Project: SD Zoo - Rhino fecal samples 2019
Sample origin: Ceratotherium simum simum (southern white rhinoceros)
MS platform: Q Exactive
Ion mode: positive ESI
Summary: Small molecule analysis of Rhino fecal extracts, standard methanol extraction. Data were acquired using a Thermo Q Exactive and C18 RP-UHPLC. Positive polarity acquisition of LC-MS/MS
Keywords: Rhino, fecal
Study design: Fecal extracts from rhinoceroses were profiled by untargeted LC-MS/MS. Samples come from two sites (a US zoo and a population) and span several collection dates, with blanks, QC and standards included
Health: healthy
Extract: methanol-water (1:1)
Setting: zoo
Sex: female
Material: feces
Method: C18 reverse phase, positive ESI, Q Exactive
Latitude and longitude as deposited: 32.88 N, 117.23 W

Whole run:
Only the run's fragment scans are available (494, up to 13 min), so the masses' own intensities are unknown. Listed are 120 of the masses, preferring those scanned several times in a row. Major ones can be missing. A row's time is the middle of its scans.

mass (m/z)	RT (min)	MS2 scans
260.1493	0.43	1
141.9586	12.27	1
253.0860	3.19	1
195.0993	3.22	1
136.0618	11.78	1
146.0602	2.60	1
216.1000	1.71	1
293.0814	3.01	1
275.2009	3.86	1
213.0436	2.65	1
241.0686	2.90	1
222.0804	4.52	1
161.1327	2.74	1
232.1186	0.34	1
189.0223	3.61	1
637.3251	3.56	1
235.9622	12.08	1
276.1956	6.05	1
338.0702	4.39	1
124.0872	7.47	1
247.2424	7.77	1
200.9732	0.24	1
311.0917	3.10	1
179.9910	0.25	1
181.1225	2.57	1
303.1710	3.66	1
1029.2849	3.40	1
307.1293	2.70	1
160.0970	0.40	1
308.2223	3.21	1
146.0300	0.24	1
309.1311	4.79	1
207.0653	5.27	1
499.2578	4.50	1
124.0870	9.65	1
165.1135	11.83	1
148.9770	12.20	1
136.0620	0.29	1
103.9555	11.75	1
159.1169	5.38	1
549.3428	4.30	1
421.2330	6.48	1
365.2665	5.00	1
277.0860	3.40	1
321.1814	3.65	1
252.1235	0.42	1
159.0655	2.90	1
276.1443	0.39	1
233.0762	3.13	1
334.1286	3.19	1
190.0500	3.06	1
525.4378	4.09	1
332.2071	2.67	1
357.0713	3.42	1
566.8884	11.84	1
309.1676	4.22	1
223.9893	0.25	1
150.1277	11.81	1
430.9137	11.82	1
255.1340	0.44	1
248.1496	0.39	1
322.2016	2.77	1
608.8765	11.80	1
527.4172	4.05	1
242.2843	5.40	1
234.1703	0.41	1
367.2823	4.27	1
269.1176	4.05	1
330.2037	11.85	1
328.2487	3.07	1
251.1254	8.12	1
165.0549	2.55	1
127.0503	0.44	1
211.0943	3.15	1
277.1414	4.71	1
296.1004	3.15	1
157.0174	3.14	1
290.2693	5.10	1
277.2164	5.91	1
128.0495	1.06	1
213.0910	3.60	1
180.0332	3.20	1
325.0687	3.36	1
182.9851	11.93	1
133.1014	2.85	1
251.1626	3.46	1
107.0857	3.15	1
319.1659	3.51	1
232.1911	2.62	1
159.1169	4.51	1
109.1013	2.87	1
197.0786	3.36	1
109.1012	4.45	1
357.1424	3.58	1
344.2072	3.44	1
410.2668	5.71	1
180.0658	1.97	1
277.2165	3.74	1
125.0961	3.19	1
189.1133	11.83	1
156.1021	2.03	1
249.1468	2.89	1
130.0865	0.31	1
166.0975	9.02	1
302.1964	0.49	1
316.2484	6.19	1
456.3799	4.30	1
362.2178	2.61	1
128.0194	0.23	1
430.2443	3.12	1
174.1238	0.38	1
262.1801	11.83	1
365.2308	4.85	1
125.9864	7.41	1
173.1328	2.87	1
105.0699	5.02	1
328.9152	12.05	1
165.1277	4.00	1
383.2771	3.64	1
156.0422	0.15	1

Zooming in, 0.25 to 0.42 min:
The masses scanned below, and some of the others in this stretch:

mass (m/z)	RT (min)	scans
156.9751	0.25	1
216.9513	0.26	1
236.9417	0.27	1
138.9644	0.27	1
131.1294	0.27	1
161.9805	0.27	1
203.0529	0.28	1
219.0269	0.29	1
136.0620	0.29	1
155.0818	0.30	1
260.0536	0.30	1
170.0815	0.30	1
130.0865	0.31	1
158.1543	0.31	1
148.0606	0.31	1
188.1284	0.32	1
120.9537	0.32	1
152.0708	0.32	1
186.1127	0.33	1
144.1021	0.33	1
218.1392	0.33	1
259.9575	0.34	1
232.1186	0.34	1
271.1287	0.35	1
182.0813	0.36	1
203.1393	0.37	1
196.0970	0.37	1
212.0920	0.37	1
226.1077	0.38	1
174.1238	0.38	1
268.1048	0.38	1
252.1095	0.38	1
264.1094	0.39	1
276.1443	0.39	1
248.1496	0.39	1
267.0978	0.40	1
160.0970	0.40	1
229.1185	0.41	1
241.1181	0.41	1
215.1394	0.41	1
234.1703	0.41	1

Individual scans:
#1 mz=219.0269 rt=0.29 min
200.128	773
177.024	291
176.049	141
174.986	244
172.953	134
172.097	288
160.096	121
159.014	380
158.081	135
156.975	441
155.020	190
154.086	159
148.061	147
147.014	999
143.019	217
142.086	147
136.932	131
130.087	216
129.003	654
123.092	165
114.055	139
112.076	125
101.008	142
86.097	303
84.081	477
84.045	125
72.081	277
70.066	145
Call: Small ions: 114.055 C5H8NO2+, 84.045 C4H6NO+, 70.066 C4H8N+. No confident formula. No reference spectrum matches.

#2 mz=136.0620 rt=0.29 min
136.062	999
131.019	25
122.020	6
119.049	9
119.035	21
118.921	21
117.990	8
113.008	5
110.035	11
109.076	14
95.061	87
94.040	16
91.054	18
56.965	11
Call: The ion is C5H6N5+.

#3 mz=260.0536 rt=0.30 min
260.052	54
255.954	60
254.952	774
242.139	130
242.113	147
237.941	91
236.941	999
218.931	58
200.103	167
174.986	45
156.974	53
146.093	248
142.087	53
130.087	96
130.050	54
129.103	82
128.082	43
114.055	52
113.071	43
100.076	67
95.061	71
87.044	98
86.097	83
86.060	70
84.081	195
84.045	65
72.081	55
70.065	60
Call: Small ions: 130.050 C5H8NO3+, 114.055 C5H8NO2+, 100.076 C5H10NO+, 95.061 C5H7N2+, 87.044 C4H7O2+, 86.060 C4H8NO+, 84.045 C4H6NO+, 72.081 C4H10N+, 70.065 C4H8N+. No confident formula. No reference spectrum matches.

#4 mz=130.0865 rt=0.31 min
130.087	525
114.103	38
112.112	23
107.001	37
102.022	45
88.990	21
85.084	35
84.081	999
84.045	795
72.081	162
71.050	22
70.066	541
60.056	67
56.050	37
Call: [M+H]+ of C6H11NO2; best candidate, uncertain: Pipecolic acid, O=C(O)C1CCCCN1. Confidence 0.67. Class: Carboxylic acids and derivatives.
Possible structures for C6H11NO2 [M+H]+ (probability):
  Pipecolic acid, O=C(O)C1CCCCN1 0.67
  not listed 0.33
Assigned peaks:
  m/z 70.066 C4H8N+ (C2H4O2 lost)
  m/z 72.081 C4H10N+ (C2H2O2 lost)
  m/z 84.045 C4H6NO+ (C2H6O lost)
  m/z 84.081 C5H10N+ (CH2O2 lost)
  m/z 130.087 precursor

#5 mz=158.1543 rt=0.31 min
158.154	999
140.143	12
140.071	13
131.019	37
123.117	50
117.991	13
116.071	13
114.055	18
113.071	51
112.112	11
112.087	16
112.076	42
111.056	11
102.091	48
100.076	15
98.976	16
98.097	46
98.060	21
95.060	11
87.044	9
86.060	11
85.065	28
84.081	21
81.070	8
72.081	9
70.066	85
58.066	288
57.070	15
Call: [M+H]+ of C9H19NO; best candidate, uncertain: 2,2,6,6-Tetramethyl-4-piperidinol, CC1(C)CC(O)CC(C)(C)N1. Confidence 0.64.
Possible structures for C9H19NO [M+H]+ (probability):
  2,2,6,6-Tetramethyl-4-piperidinol, CC1(C)CC(O)CC(C)(C)N1 0.64
  not listed 0.36
Assigned peaks:
  m/z 57.070 C4H9+
  m/z 58.066 C3H8N+
  m/z 70.066 C4H8N+ (C5H12O lost)
  m/z 84.081 C5H10N+ (C4H10O lost)
  m/z 85.065 C5H9O+ (C4H11N lost)
  m/z 98.097 C6H12N+ (C3H8O lost)
  m/z 100.076 C5H10NO+ (C4H10 lost)
  m/z 102.091 C5H12NO+ (C4H8 lost)
  m/z 123.117 C9H15+ (H2O + NH3 lost)
  m/z 140.143 C9H18N+ (H2O lost)
  m/z 158.154 precursor

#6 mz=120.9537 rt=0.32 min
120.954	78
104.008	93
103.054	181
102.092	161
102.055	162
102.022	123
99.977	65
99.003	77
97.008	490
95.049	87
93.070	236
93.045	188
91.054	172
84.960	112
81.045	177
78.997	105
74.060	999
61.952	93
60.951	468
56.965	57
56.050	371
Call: No confident formula. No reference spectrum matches.

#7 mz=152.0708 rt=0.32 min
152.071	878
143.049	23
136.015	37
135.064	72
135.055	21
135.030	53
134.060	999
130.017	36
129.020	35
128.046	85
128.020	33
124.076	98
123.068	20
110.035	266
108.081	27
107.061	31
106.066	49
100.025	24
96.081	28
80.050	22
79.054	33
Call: The ion is C8H10NO2+. Confidence 1.00.
Assigned peaks:
  m/z 106.066 C7H8N+ (CH2O2 lost)
  m/z 124.076 C7H10NO+ (CO lost)
  m/z 134.060 C8H8NO+ (H2O lost)
  m/z 152.071 precursor

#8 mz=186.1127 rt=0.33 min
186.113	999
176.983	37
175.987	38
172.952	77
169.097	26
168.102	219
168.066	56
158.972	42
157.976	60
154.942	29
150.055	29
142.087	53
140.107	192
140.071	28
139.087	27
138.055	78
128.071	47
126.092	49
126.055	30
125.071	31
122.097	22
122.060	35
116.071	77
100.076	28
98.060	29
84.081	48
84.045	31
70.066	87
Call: The ion is C9H16NO3+. Confidence 1.00.
Assigned peaks:
  m/z 70.066 C4H8N+
  m/z 84.045 C4H6NO+
  m/z 84.081 C5H10N+
  m/z 98.060 C5H8NO+ (C4H8O2 lost)
  m/z 100.076 C5H10NO+ (C4H6O2 lost)
  m/z 116.071 C5H10NO2+ (C4H6O lost)
  m/z 122.060 C7H8NO+
  m/z 122.097 C8H12N+ (CH2O2 + H2O lost)
  m/z 126.055 C6H8NO2+ (C3H8O lost)
  m/z 126.092 C7H12NO+ (C2H4O2 lost)
  m/z 128.071 C6H10NO2+ (C3H6O lost)
  m/z 138.055 C7H8NO2+
  m/z 140.071 C7H10NO2+ (C2H6O lost)
  m/z 140.107 C8H14NO+ (CH2O2 lost)
  m/z 142.087 C7H12NO2+ (C2H4O lost)
  m/z 168.102 C9H14NO2+ (H2O lost)
  m/z 186.113 precursor

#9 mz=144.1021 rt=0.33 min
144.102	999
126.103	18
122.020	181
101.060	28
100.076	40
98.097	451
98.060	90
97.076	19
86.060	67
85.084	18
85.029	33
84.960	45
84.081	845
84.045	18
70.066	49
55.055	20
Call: The ion is C7H14NO2+. Confidence 1.00.
Assigned peaks:
  m/z 70.066 C4H8N+ (C3H6O2 lost)
  m/z 84.081 C5H10N+ (C2H4O2 lost)
  m/z 86.060 C4H8NO+ (C3H6O lost)
  m/z 98.060 C5H8NO+ (C2H6O lost)
  m/z 98.097 C6H12N+ (CH2O2 lost)
  m/z 100.076 C5H10NO+ (C2H4O lost)
  m/z 144.102 precursor

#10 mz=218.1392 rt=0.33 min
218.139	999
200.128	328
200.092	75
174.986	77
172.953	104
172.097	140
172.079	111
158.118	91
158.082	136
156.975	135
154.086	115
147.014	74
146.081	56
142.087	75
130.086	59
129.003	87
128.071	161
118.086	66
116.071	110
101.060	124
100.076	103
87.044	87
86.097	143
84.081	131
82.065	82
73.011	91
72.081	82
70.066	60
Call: The ion is C10H20NO4+. Confidence 1.00.
Assigned peaks:
  m/z 70.066 C4H8N+
  m/z 72.081 C4H10N+
  m/z 82.065 C5H8N+
  m/z 84.081 C5H10N+
  m/z 86.097 C5H12N+
  m/z 87.044 C4H7O2+
  m/z 100.076 C5H10NO+
  m/z 101.060 C5H9O2+
  m/z 116.071 C5H10NO2+
  m/z 118.086 C5H12NO2+
  m/z 128.071 C6H10NO2+ (C4H10O2 lost)
  m/z 130.086 C6H12NO2+ (C4H8O2 lost)
  m/z 142.087 C7H12NO2+ (C3H8O2 lost)
  m/z 146.081 C6H12NO3+ (C4H8O lost)
  m/z 154.086 C8H12NO2+
  m/z 158.082 C7H12NO3+ (C3H8O lost)
  m/z 158.118 C8H16NO2+ (C2H4O2 lost)
  m/z 172.097 C8H14NO3+ (C2H6O lost)
  m/z 200.128 C10H18NO3+ (H2O lost)
  m/z 218.139 precursor

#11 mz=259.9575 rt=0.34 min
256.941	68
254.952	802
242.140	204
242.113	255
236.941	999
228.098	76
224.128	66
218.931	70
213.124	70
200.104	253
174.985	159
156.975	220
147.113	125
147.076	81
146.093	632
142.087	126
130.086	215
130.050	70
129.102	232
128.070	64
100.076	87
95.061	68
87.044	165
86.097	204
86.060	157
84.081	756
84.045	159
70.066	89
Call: No confident formula. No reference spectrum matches.

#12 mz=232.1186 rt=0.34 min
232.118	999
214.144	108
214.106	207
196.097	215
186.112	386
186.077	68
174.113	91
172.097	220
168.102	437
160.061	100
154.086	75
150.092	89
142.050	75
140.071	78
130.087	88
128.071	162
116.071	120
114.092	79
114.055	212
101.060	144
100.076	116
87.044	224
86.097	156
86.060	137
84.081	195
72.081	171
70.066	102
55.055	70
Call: The ion is C10H18NO5+. Confidence 0.99. Class: Carboxylic acids and derivatives.
Possible structures (probability):
  CC(C)C(NCC(=O)C(O)C(O)CO)C(=O)O as [M+H-H2O]+ 0.08
  CC(C)C(C(=O)O)N1CC(O)CC1C(=O)O as [M+H]+ 0.05
  not listed 0.87
Assigned peaks:
  m/z 55.055 C4H7+
  m/z 70.066 C4H8N+
  m/z 72.081 C4H10N+
  m/z 84.081 C5H10N+
  m/z 86.060 C4H8NO+
  m/z 86.097 C5H12N+
  m/z 87.044 C4H7O2+
  m/z 100.076 C5H10NO+
  m/z 101.060 C5H9O2+
  m/z 114.055 C5H8NO2+
  m/z 114.092 C6H12NO+
  m/z 116.071 C5H10NO2+
  m/z 128.071 C6H10NO2+
  m/z 130.087 C6H12NO2+
  m/z 140.071 C7H10NO2+ (C3H8O3 lost)
  m/z 142.050 C6H8NO3+ (C4H10O2 lost)
  m/z 150.092 C9H12NO+
  m/z 154.086 C8H12NO2+ (C2H6O3 lost)
  m/z 160.061 C6H10NO4+ (C4H8O lost)
  m/z 168.102 C9H14NO2+ (CH2O2 + H2O lost)
  m/z 172.097 C8H14NO3+ (C2H4O2 lost)
  m/z 174.113 C8H16NO3+ (C2H2O2 lost)
  m/z 186.077 C8H12NO4+ (C2H6O lost)
  m/z 186.112 C9H16NO3+ (CH2O2 lost)
  m/z 196.097 C10H14NO3+ (2 H2O lost)
  m/z 232.118 precursor

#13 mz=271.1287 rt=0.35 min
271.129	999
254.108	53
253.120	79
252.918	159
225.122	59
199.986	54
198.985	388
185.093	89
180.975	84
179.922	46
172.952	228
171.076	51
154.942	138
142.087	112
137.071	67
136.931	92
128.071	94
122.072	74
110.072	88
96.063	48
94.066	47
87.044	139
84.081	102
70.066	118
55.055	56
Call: Best ion formula, uncertain: C12H19N2O5+. A better scan would help confirm this.

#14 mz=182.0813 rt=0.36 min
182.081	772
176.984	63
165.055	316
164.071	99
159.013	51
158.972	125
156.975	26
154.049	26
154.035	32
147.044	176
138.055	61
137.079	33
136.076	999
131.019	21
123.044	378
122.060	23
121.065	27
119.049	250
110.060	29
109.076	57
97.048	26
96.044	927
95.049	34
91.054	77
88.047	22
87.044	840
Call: [M+H]+ of C9H11NO3, probably Tyrosine, NC(Cc1ccc(O)cc1)C(=O)O. Confidence 0.90. Class: Carboxylic acids and derivatives.
Possible structures for C9H11NO3 [M+H]+ (probability):
  Tyrosine, NC(Cc1ccc(O)cc1)C(=O)O 0.90
  not listed 0.10
Assigned peaks:
  m/z 87.044 C4H7O2+ (C5H5NO lost)
  m/z 91.054 C7H7+ benzyl/tropylium
  m/z 96.044 C5H6NO+ (C4H6O2 lost)
  m/z 119.049 C8H7O+ (CH5NO2 lost)
  m/z 123.044 C7H7O2+ (C2H5NO lost)
  m/z 136.076 C8H10NO+ tyrosine immonium
  m/z 138.055 C7H8NO2+ (C2H4O lost)
  m/z 147.044 C9H7O2+ (H2O + NH3 lost)
  m/z 164.071 C9H10NO2+ (H2O lost)
  m/z 165.055 C9H9O3+ (NH3 lost)
  m/z 182.081 precursor

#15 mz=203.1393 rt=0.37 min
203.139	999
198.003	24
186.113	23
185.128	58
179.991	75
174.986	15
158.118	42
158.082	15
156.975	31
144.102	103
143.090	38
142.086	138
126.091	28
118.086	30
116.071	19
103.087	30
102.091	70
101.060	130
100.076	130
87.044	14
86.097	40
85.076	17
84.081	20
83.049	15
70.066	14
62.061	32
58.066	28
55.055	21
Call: The ion is C9H19N2O3+. Confidence 0.99.
Assigned peaks:
  m/z 55.055 C4H7+
  m/z 58.066 C3H8N+
  m/z 62.061 C2H8NO+
  m/z 70.066 C4H8N+
  m/z 83.049 C5H7O+
  m/z 84.081 C5H10N+
  m/z 85.076 C4H9N2+
  m/z 86.097 C5H12N+
  m/z 87.044 C4H7O2+
  m/z 100.076 C5H10NO+
  m/z 101.060 C5H9O2+
  m/z 102.091 C5H12NO+
  m/z 103.087 C4H11N2O+
  m/z 116.071 C5H10NO2+ (C4H9NO lost)
  m/z 118.086 C5H12NO2+ (C4H7NO lost)
  m/z 126.091 C7H12NO+ (C2H7NO2 lost)
  m/z 142.086 C7H12NO2+ (C2H7NO lost)
  m/z 144.102 C7H14NO2+ (C2H5NO lost)
  m/z 158.082 C7H12NO3+ (C2H7N lost)
  m/z 158.118 C8H16NO2+ (CH3NO lost)
  m/z 185.128 C9H17N2O2+ (H2O lost)
  m/z 186.113 C9H16NO3+ (NH3 lost)
  m/z 203.139 precursor

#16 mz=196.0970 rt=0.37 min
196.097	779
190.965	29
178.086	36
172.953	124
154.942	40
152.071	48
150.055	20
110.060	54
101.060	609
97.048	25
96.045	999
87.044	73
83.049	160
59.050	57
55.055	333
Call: The ion is C10H14NO3+. Confidence 0.99.
Possible structures for C10H13NO3 [M+H]+ (probability):
  5-(4-oxo-1-pyridinyl)pentanoic acid, O=C(O)CCCCn1ccc(=O)cc1 0.07
  O=C([O-])CCCC[n+]1cccc(O)c1 (in silico) 0.03
  not listed 0.90
Assigned peaks:
  m/z 55.055 C4H7+
  m/z 59.050 C3H7O+
  m/z 83.049 C5H7O+
  m/z 87.044 C4H7O2+
  m/z 96.045 C5H6NO+
  m/z 101.060 C5H9O2+ (C5H5NO lost)
  m/z 110.060 C6H8NO+ (C4H6O2 lost)
  m/z 152.071 C8H10NO2+ (C2H4O lost)
  m/z 196.097 precursor

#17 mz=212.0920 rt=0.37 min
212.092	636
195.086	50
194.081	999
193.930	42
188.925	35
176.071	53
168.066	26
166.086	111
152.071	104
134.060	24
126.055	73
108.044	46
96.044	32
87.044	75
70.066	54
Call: The ion is C10H14NO4+. Confidence 1.00.
Assigned peaks:
  m/z 70.066 C4H8N+
  m/z 87.044 C4H7O2+
  m/z 108.044 C6H6NO+
  m/z 126.055 C6H8NO2+ (C4H6O2 lost)
  m/z 152.071 C8H10NO2+ (C2H4O2 lost)
  m/z 166.086 C9H12NO2+ (CH2O2 lost)
  m/z 176.071 C10H10NO2+ (2 H2O lost)
  m/z 194.081 C10H12NO3+ (H2O lost)
  m/z 212.092 precursor

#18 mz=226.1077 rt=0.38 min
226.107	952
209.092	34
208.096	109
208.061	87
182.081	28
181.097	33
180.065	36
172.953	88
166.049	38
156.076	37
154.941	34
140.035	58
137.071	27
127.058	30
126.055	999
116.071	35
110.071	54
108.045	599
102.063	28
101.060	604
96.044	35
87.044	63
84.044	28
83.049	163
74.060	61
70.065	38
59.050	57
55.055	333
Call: C11H16NO4+; most likely C11H15NO4 as [M+H]+. No structure assigned. Confidence 0.84.
Assigned peaks:
  m/z 55.055 C4H7+
  m/z 59.050 C3H7O+
  m/z 74.060 C3H8NO+
  m/z 83.049 C5H7O+
  m/z 87.044 C4H7O2+
  m/z 101.060 C5H9O2+
  m/z 108.045 C6H6NO+
  m/z 126.055 C6H8NO2+
  m/z 140.035 C6H6NO3+ (C5H10O lost)
  m/z 208.096 C11H14NO3+ (H2O lost)
  m/z 226.107 precursor

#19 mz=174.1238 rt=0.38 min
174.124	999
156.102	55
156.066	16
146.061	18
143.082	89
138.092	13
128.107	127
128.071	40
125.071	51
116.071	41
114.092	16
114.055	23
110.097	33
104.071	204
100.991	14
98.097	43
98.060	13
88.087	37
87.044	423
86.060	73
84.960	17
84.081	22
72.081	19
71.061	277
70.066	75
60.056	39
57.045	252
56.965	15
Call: C7H16N3O2+; most likely C7H15N3O2 as [M+H]+. No structure assigned. Confidence 0.92. Class: Carboxylic acids and derivatives.
Possible structures for C7H15N3O2 [M+H]+ (probability):
  CN=C(NC)NCCCC(=O)O (in silico) 0.21
  not listed 0.79
Assigned peaks:
  m/z 57.045 C2H5N2+
  m/z 70.066 C4H8N+
  m/z 71.061 C3H7N2+
  m/z 72.081 C4H10N+
  m/z 84.081 C5H10N+ (C2H6N2O2 lost)
  m/z 86.060 C4H8NO+ (C3H8N2O lost)
  m/z 87.044 C4H7O2+ (C3H9N3 lost)
  m/z 88.087 C3H10N3+ (C4H6O2 lost)
  m/z 98.097 C6H12N+ (CH4N2O2 lost)
  m/z 104.071 C4H10NO2+ (C3H6N2 lost)
  m/z 114.055 C5H8NO2+ (C2H8N2 lost)
  m/z 116.071 C5H10NO2+ (C2H6N2 lost)
  m/z 125.071 C6H9N2O+
  m/z 128.071 C6H10NO2+ (CH6N2 lost)
  m/z 143.082 C6H11N2O2+ (CH5N lost)
  m/z 174.124 precursor

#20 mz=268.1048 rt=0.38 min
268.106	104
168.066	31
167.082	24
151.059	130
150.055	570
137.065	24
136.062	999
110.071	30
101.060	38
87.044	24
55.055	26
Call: [M+H]+ of C10H13N5O4, probably Adenosine, Nc1ncnc2c1ncn2C1OC(CO)C(O)C1O. Confidence 0.76. Class: Purine nucleosides.
Possible structures for C10H13N5O4 [M+H]+ (probability):
  Adenosine, Nc1ncnc2c1ncn2C1OC(CO)C(O)C1O 0.76
  not listed 0.24
Assigned peaks:
  m/z 136.062 C5H6N5+ protonated adenine
  m/z 150.055 C8H8NO2+
  m/z 268.106 precursor

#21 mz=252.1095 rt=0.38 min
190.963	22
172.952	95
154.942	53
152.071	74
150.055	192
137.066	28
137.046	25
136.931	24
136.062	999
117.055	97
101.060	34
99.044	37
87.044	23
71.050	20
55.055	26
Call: [M+H]+ of C10H13N5O3; best candidate, uncertain: Deoxyadenosine, Nc1ncnc2c1ncn2C1CC(O)C(CO)O1. Confidence 0.53.
Possible structures for C10H13N5O3 [M+H]+ (probability):
  Deoxyadenosine, Nc1ncnc2c1ncn2C1CC(O)C(CO)O1 0.53
  5'-deoxyadenosine, CC1OC(n2cnc3c(N)ncnc32)C(O)C1O 0.05
  not listed 0.42
Assigned peaks:
  m/z 117.055 C5H9O3+
  m/z 136.062 C5H6N5+
  m/z 150.055 C8H8NO2+
  m/z 152.071 C8H10NO2+

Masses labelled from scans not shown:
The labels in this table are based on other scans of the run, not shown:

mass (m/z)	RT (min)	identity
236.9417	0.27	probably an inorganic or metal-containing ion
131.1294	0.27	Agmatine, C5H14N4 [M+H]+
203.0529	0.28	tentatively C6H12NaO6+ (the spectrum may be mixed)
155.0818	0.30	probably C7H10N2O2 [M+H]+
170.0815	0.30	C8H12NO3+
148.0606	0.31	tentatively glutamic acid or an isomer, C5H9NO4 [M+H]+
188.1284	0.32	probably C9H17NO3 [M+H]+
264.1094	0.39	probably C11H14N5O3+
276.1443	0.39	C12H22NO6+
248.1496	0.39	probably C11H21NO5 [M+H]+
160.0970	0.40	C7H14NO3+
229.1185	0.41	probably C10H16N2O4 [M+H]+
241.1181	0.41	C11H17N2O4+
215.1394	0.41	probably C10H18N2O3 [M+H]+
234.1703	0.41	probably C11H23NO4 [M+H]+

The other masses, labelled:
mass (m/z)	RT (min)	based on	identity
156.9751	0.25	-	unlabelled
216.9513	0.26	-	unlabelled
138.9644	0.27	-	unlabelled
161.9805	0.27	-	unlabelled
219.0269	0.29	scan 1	unlabelled
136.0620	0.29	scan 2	probably C5H6N5+
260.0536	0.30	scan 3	unlabelled
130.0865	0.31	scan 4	tentatively Pipecolic acid, C6H11NO2 [M+H]+
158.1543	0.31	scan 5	tentatively 2,2,6,6-Tetramethyl-4-piperidinol, C9H19NO [M+H]+, usually a lab contaminant
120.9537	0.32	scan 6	unlabelled
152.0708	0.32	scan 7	C8H10NO2+
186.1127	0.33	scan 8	C9H16NO3+
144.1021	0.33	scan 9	C7H14NO2+
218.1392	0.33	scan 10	C10H20NO4+
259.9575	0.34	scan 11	unlabelled
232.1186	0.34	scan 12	C10H18NO5+
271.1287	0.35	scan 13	tentatively C12H19N2O5+
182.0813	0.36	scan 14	likely Tyrosine, C9H11NO3 [M+H]+
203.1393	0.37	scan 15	C9H19N2O3+
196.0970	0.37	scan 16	C10H14NO3+
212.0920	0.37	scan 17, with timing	probably [M+H-NH3]+ of the molecule that gives 229.1185 (C10H16N2O4)
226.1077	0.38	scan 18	probably C11H15NO4 [M+H]+
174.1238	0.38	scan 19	probably C7H15N3O2 [M+H]+
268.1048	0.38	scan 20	likely Adenosine, C10H13N5O4 [M+H]+
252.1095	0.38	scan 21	tentatively Deoxyadenosine, C10H13N5O3 [M+H]+
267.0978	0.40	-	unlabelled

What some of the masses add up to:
- At 0.41 min, 2 masses probably come from one molecule, C10H16N2O4: 229.1185 [M+H]+ and 212.0920 [M+H-NH3]+.